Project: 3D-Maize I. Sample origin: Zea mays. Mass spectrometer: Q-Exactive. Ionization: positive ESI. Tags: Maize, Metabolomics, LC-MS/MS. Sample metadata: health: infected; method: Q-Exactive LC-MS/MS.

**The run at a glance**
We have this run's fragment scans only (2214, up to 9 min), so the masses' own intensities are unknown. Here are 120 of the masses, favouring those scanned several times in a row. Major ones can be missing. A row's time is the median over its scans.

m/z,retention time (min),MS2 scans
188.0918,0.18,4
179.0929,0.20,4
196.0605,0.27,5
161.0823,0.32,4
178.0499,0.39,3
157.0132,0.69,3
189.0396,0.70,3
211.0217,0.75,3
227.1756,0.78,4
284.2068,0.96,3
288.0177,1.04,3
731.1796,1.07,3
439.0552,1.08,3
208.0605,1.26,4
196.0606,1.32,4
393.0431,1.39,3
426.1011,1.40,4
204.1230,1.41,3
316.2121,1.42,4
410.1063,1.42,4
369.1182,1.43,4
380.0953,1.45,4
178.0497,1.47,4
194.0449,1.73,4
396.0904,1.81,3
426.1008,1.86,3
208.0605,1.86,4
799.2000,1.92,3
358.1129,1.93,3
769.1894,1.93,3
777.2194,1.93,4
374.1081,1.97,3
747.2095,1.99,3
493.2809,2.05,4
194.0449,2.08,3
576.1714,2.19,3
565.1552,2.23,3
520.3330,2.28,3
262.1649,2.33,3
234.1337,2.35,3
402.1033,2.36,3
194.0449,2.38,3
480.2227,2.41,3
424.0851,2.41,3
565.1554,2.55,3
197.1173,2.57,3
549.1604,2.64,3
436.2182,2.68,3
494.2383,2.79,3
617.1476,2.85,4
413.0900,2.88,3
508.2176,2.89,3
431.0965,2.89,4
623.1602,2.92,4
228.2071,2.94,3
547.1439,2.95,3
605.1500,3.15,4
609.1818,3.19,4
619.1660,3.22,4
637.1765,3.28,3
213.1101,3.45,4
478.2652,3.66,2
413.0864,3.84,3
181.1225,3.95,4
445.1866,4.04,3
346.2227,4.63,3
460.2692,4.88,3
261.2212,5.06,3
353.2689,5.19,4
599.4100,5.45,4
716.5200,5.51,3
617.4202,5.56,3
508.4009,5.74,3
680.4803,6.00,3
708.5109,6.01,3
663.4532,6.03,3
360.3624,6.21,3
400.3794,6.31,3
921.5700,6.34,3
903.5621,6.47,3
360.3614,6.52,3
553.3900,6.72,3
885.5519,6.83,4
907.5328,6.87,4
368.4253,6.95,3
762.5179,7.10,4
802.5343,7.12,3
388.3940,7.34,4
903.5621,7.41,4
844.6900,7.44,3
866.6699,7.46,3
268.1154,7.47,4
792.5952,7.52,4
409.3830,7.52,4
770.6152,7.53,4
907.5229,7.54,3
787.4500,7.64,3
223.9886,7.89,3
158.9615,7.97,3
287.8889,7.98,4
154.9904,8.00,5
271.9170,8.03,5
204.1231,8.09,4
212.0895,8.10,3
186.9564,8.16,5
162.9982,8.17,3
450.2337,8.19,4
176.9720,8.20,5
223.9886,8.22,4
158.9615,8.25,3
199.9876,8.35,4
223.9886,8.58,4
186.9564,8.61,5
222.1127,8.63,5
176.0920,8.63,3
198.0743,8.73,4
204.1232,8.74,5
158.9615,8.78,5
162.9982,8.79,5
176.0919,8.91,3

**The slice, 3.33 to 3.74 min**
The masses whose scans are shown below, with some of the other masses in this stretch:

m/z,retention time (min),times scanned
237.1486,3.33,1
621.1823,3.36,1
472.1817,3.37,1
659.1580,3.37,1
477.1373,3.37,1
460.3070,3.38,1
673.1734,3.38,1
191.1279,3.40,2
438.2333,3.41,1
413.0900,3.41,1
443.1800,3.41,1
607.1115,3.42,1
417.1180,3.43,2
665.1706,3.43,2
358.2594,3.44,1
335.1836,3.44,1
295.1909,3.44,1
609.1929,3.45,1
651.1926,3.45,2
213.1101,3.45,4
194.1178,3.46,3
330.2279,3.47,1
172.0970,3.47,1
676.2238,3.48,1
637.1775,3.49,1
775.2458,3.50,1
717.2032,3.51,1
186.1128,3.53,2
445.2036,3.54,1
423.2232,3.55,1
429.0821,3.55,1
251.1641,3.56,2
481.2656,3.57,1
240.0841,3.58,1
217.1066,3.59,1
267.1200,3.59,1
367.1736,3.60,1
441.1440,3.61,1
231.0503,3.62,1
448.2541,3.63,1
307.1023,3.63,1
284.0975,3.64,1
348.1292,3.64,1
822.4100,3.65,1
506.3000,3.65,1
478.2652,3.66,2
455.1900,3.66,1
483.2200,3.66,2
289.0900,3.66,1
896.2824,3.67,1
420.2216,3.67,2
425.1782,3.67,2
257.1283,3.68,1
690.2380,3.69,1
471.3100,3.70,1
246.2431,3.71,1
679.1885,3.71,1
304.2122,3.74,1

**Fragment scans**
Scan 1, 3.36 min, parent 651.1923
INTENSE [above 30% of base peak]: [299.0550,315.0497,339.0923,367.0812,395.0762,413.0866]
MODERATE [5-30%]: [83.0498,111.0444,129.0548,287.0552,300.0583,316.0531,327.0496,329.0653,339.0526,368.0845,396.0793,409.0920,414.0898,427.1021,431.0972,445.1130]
Fragment formulas: 395.0762 C21H15O8+, 367.0812 C20H15O7+, 315.0497 C16H11O7+, 299.0550 C16H11O6+. C30H35O16+; most likely C30H34O16 as [M+H]+. No structure assigned. Confidence 0.98. Class: Flavonoids.

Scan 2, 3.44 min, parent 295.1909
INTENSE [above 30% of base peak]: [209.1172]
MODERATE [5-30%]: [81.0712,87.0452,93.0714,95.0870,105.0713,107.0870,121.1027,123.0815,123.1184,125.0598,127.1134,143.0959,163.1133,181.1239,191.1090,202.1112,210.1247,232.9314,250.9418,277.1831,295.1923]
Assigned ions: 209.1172 C12H17O3+, 125.0598 C7H9O2+. Ion formula C17H27O4+; adduct and structure open.

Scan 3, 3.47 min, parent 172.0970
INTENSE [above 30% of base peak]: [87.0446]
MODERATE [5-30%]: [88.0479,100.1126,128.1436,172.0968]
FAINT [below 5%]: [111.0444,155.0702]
Peaks explained: 155.0702 C8H11O3+, 111.0444 C6H7O2+, 100.1126 C6H14N+, 87.0446 C4H7O2+. Ion formula C8H14NO3+; adduct and structure open. Confidence 0.99.

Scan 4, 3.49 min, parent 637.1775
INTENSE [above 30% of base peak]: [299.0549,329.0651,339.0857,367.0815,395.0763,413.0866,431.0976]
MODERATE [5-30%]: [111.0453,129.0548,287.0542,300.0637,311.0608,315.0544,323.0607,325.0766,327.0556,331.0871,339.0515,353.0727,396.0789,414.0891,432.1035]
Assigned product ions: 413.0866 C21H17O9+, 395.0763 C21H15O8+, 299.0549 C16H11O6+. C29H33O16+; most likely C29H32O16 as [M+H]+. No structure assigned. Confidence 0.99.

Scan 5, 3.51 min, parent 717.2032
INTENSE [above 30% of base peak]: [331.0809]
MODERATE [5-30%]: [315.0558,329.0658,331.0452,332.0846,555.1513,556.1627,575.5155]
Mass differences fit C6H10O5 to 555.1513. Tentative formulas, best first: C34H37O17+, score 0.89. Top candidate: [M+H]+ of C34H36O17. If C34H37O17+: fragments: 555.1513 C28H27O12+, 331.0809 C17H15O7+, 329.0658 C17H13O7+, 315.0558 C9H15O12+.

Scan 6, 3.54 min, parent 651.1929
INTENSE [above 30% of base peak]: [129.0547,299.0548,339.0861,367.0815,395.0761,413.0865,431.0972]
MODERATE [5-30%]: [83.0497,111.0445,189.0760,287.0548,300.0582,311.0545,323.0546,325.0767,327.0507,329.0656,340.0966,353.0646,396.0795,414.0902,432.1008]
C30H35O16+; most likely C30H34O16 as [M+H]+. No structure assigned. Confidence 0.97. Class: Flavonoids.

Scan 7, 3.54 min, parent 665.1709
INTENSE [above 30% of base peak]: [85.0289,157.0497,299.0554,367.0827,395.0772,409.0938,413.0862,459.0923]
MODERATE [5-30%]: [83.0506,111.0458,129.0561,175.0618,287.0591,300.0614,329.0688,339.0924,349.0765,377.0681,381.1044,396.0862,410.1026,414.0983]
Fragment formulas: 413.0862 C21H17O9+, 299.0554 C16H11O6+, 157.0497 C7H9O4+, 85.0289 C4H5O2+. C30H33O17+; most likely C30H32O17 as [M+H]+. No structure assigned. Confidence 0.98.

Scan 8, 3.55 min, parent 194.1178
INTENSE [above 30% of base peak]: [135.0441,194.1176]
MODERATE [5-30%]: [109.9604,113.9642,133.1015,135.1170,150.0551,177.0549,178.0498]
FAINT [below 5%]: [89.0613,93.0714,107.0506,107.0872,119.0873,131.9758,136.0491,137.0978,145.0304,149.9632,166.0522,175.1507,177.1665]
Peaks explained: 150.0551 C8H8NO2+, 135.1170 C10H15+, 135.0441 C8H7O2+, 133.1015 C10H13+. Ion formula C11H16NO2+; adduct and structure open. Confidence 0.98.

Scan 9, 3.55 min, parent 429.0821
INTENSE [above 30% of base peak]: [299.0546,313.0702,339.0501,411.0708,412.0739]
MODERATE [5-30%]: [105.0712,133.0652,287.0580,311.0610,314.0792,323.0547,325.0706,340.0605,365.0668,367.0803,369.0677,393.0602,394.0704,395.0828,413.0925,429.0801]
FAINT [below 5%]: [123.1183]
Fragment formulas: 411.0708 C21H15O9+, 393.0602 C21H13O8+, 367.0803 C20H15O7+, 339.0501 C18H11O7+, 313.0702 C17H13O6+, 299.0546 C16H11O6+. Best ion formula, uncertain: C21H17O10+. Confidence 0.59.

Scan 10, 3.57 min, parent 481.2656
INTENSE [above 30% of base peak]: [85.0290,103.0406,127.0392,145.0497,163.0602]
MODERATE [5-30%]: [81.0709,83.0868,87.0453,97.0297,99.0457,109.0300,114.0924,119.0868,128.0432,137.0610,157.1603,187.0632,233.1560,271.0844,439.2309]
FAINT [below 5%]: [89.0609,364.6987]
Mass differences fit C12H20O10 to 157.1603. Fragments with one fitting formula: 114.0924 C6H12NO+, 85.0290 C4H5O2+, 81.0709 C6H9+.

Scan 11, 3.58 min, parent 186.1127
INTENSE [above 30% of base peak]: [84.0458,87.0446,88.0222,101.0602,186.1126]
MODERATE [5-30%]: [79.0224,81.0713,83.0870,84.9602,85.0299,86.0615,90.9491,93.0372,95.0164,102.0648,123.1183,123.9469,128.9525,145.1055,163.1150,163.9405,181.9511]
Peaks explained: 101.0602 C5H9O2+, 87.0446 C4H7O2+. Best ion formula, uncertain: C9H16NO3+.

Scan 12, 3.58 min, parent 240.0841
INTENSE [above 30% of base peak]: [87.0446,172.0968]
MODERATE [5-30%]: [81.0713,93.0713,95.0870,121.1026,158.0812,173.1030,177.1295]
C9H15NNaO5+; most likely C9H15NO5 as [M+Na]+. No structure assigned. Confidence 0.92. Class: Carboxylic acids and derivatives. Another ion of the same compound would help confirm this.

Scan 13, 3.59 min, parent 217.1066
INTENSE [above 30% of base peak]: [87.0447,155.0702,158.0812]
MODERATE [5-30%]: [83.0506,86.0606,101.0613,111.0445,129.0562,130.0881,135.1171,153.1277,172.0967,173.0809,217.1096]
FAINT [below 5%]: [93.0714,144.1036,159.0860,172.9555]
Best ion formula, uncertain: C9H14N4NaO+. The call may need more than this one scan.

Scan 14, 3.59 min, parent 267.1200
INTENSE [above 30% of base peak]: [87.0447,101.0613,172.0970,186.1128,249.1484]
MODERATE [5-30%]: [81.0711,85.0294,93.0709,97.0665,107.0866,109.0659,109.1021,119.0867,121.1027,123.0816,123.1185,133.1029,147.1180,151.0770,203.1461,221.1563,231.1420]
Fragments with one fitting formula: 123.0816 C8H11O+, 109.0659 C7H9O+, 107.0866 C8H11+, 93.0709 C7H9+, 87.0447 C4H7O2+.

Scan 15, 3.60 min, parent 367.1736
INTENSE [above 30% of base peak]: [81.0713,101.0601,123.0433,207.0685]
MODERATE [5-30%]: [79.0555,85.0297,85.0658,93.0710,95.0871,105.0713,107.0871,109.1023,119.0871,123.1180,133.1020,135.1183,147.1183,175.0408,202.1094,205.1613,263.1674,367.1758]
Best ion formula, uncertain: C19H27O7+. The call may need more than this one scan.

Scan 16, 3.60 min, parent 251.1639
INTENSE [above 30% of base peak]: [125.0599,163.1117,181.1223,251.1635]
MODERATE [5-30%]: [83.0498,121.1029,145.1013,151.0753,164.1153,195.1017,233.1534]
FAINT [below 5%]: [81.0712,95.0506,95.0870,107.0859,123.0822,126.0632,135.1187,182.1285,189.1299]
Ion formula C15H23O3+; adduct and structure open. Confidence 1.00.

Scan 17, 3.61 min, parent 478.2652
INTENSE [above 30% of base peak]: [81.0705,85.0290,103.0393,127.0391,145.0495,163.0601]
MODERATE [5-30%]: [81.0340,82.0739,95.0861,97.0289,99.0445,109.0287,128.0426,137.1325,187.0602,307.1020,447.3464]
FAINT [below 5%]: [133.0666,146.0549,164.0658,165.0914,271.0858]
Fragment formulas: 163.0601 C6H11O5+, 145.0495 C6H9O4+, 127.0391 C6H7O3+, 103.0393 C4H7O3+, 85.0290 C4H5O2+, 81.0705 C6H9+. Tentatively C=CC(C)(CCC=C(C)C)OC1OC(COC(=O)CC(C)(O)CC(=O)O)C(O)C(O)C1O or a related isomer (C22H36O10, [M+NH4]+). Confidence 0.51. Class: Saccharolipids.
Chance of each structure for C22H36O10 [M+NH4]+:
0.37 C=CC(C)(CCC=C(C)C)OC1OC(COC(=O)CC(C)(O)CC(=O)O)C(O)C(O)C1O
0.03 CC(C)=CCCC(C)=CCOC1OC(COC(=O)CC(C)(O)CC(=O)O)C(O)C(O)C1O (in silico)
0.60 none of these

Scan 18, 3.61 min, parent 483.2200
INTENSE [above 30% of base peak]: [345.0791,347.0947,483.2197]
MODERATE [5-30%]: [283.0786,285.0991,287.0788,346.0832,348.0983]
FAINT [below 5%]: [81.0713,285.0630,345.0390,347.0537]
Comes out with scan 17, and the two masses fit one molecule, C22H36O10, as [M+NH4]+ there and [M+Na]+ here. The ion is then C22H36NaO10+.

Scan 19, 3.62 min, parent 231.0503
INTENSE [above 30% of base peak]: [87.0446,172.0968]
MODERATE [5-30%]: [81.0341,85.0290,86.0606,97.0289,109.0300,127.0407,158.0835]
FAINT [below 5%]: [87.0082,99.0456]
Fragments: 97.0289 C5H5O2+, 87.0446 C4H7O2+. Best ion formula, uncertain: C9H11O7+. Confidence 0.66.
Chance of each structure for C9H14O9 [M+H-2H2O]+:
0.27 O=C(O)CC(=O)OCC1OC(O)C(O)C(O)C1O
0.73 none of these

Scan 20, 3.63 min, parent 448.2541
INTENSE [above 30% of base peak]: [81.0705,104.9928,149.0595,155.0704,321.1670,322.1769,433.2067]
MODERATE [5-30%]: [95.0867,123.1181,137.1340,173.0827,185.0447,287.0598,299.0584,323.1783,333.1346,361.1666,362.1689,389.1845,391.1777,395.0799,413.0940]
Fragments with one fitting formula: 81.0705 C6H9+.

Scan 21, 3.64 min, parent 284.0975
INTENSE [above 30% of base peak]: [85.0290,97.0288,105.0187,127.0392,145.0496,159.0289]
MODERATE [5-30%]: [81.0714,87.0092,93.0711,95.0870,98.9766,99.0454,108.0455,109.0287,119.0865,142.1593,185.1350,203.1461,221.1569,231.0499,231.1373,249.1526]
Peaks explained: 145.0496 C6H9O4+, 127.0392 C6H7O3+, 105.0187 C3H5O4+, 85.0290 C4H5O2+. C9H18NO9+; most likely C9H14O9 as [M+NH4]+. No structure assigned. Confidence 0.91.
Chance of each structure for C9H14O9 [M+NH4]+:
0.38 O=C(O)CC(=O)OCC1OC(O)C(O)C(O)C1O
0.62 none of these

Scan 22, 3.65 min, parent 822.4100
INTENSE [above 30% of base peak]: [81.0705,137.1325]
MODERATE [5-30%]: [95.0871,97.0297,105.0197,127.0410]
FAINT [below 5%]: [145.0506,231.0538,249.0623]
Fragment formulas: 249.0623 C9H13O8+, 145.0506 C6H9O4+, 137.1325 C10H17+, 81.0705 C6H9+. C38H64NO18+; most likely C38H60O18 as [M+NH4]+. No structure assigned. Confidence 0.86.

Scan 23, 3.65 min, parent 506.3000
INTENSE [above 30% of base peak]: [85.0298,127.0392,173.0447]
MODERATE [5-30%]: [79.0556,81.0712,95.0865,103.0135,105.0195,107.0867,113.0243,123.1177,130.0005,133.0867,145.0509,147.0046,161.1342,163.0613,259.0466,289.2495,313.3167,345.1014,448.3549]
Fragments with one fitting formula: 133.0867 C6H13O3+, 123.1177 C9H15+, 113.0243 C5H5O3+, 107.0867 C8H11+, 95.0865 C7H11+.

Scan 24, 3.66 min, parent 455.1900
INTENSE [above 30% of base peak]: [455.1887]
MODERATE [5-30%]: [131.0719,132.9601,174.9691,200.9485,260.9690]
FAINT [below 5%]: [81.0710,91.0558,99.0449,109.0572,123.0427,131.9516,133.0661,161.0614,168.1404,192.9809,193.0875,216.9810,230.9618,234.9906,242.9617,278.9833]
Ion formula C20H32NaO10+; adduct and structure open. Another ion of the same compound would help confirm this.

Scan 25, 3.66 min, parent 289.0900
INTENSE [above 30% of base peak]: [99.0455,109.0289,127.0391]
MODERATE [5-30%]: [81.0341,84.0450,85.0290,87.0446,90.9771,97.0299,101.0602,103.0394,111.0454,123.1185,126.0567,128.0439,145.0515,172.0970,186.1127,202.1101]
Fragments: 127.0391 C6H7O3+, 109.0289 C6H5O2+. Best ion formula, uncertain: C12H17O8+. Confidence 0.79.

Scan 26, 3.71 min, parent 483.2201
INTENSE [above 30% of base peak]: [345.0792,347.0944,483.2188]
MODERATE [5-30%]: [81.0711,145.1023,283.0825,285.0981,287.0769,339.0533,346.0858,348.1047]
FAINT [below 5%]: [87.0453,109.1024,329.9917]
Elutes with scan 17, and together they fit one molecule, C22H36O10, as [M+NH4]+ there and [M+Na]+ here. That would make the ion C22H36NaO10+.

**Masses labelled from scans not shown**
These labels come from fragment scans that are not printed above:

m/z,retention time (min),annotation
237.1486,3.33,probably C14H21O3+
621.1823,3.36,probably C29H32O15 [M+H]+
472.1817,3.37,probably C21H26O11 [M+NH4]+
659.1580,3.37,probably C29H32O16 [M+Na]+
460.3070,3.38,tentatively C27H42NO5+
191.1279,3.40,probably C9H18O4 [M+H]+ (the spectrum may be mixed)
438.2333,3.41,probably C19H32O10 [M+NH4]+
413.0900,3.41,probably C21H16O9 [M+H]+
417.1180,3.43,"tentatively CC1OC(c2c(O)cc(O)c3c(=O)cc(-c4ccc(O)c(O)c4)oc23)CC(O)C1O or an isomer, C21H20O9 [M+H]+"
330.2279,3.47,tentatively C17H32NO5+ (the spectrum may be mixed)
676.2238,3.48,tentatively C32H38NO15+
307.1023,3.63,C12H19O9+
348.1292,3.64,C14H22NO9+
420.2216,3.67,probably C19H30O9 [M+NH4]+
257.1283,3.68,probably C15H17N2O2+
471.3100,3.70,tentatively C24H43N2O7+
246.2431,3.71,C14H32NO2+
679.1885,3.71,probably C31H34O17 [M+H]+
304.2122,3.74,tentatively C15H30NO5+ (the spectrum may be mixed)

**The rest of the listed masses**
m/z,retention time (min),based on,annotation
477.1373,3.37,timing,probably [M+Na]+ of the molecule that gives 472.1817 (C21H26O11)
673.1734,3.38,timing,probably [M+Na]+ of the molecule that gives 651.1926 (C30H34O16)
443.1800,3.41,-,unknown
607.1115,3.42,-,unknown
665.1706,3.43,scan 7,probably C30H32O17 [M+H]+
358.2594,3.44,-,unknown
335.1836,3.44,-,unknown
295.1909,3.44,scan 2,probably C17H27O4+
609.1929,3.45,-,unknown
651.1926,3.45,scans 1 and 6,probably C30H34O16 [M+H]+
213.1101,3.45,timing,probably [M+Na]+ of the molecule that gives 191.1279 (C9H18O4)
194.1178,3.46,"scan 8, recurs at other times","C11H16NO2+ (perhaps background, or a peak's tail)"
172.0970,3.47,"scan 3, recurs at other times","C8H14NO3+ (perhaps background, or a peak's tail)"
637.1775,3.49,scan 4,probably C29H32O16 [M+H]+
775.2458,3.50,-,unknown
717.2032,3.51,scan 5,unknown
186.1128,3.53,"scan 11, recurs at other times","tentatively C9H16NO3+ (perhaps background, or a peak's tail)"
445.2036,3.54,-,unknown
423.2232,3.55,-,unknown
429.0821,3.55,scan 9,tentatively C21H17O10+
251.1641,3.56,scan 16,C15H23O3+
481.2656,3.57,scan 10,unknown
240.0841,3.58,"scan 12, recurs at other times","probably C9H15NO5 [M+Na]+ (perhaps background, or a peak's tail)"
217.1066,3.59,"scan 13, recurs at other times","tentatively C9H14N4NaO+ (perhaps background, or a peak's tail)"
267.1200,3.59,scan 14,unknown
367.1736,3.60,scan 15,tentatively C19H27O7+
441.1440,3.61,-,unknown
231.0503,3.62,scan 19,tentatively C9H11O7+
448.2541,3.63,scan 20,unknown
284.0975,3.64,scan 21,probably C9H14O9 [M+NH4]+
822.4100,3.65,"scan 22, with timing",probably [2M+NH4]+ of the molecule that gives 420.2216 (C19H30O9)
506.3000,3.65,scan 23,unknown
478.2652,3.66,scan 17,"tentatively C=CC(C)(CCC=C(C)C)OC1OC(COC(=O)CC(C)(O)CC(=O)O)C(O)C(O)C1O or an isomer, C22H36O10 [M+NH4]+"
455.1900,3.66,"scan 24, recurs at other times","probably C20H32NaO10+ (perhaps background, or a peak's tail)"
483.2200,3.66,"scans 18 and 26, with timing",probably [M+Na]+ of the molecule that gives 478.2652 (C22H36O10)
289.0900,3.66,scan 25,tentatively C12H17O8+
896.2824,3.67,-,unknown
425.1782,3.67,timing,probably [M+Na]+ of the molecule that gives 420.2216 (C19H30O9)
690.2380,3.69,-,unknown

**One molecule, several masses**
- At 3.37 min, 2 masses probably come from one molecule, C21H26O11: 472.1817 [M+NH4]+ and 477.1373 [M+Na]+.
- At 3.40 min, 2 masses probably come from one molecule, C9H18O4: 191.1279 [M+H]+ and 213.1101 [M+Na]+.
- At 3.45 min, 2 masses probably come from one molecule, C30H34O16: 651.1926 [M+H]+ and 673.1734 [M+Na]+.
- At 3.66 min, 2 masses probably come from one molecule, tentatively C=CC(C)(CCC=C(C)C)OC1OC(COC(=O)CC(C)(O)CC(=O)O)C(O)C(O)C1O or an isomer (C22H36O10): 478.2652 [M+NH4]+ and 483.2200 [M+Na]+.
- At 3.67 min, 3 masses probably come from one molecule, C19H30O9: 420.2216 [M+NH4]+, 425.1782 [M+Na]+ and 822.4100 [2M+NH4]+.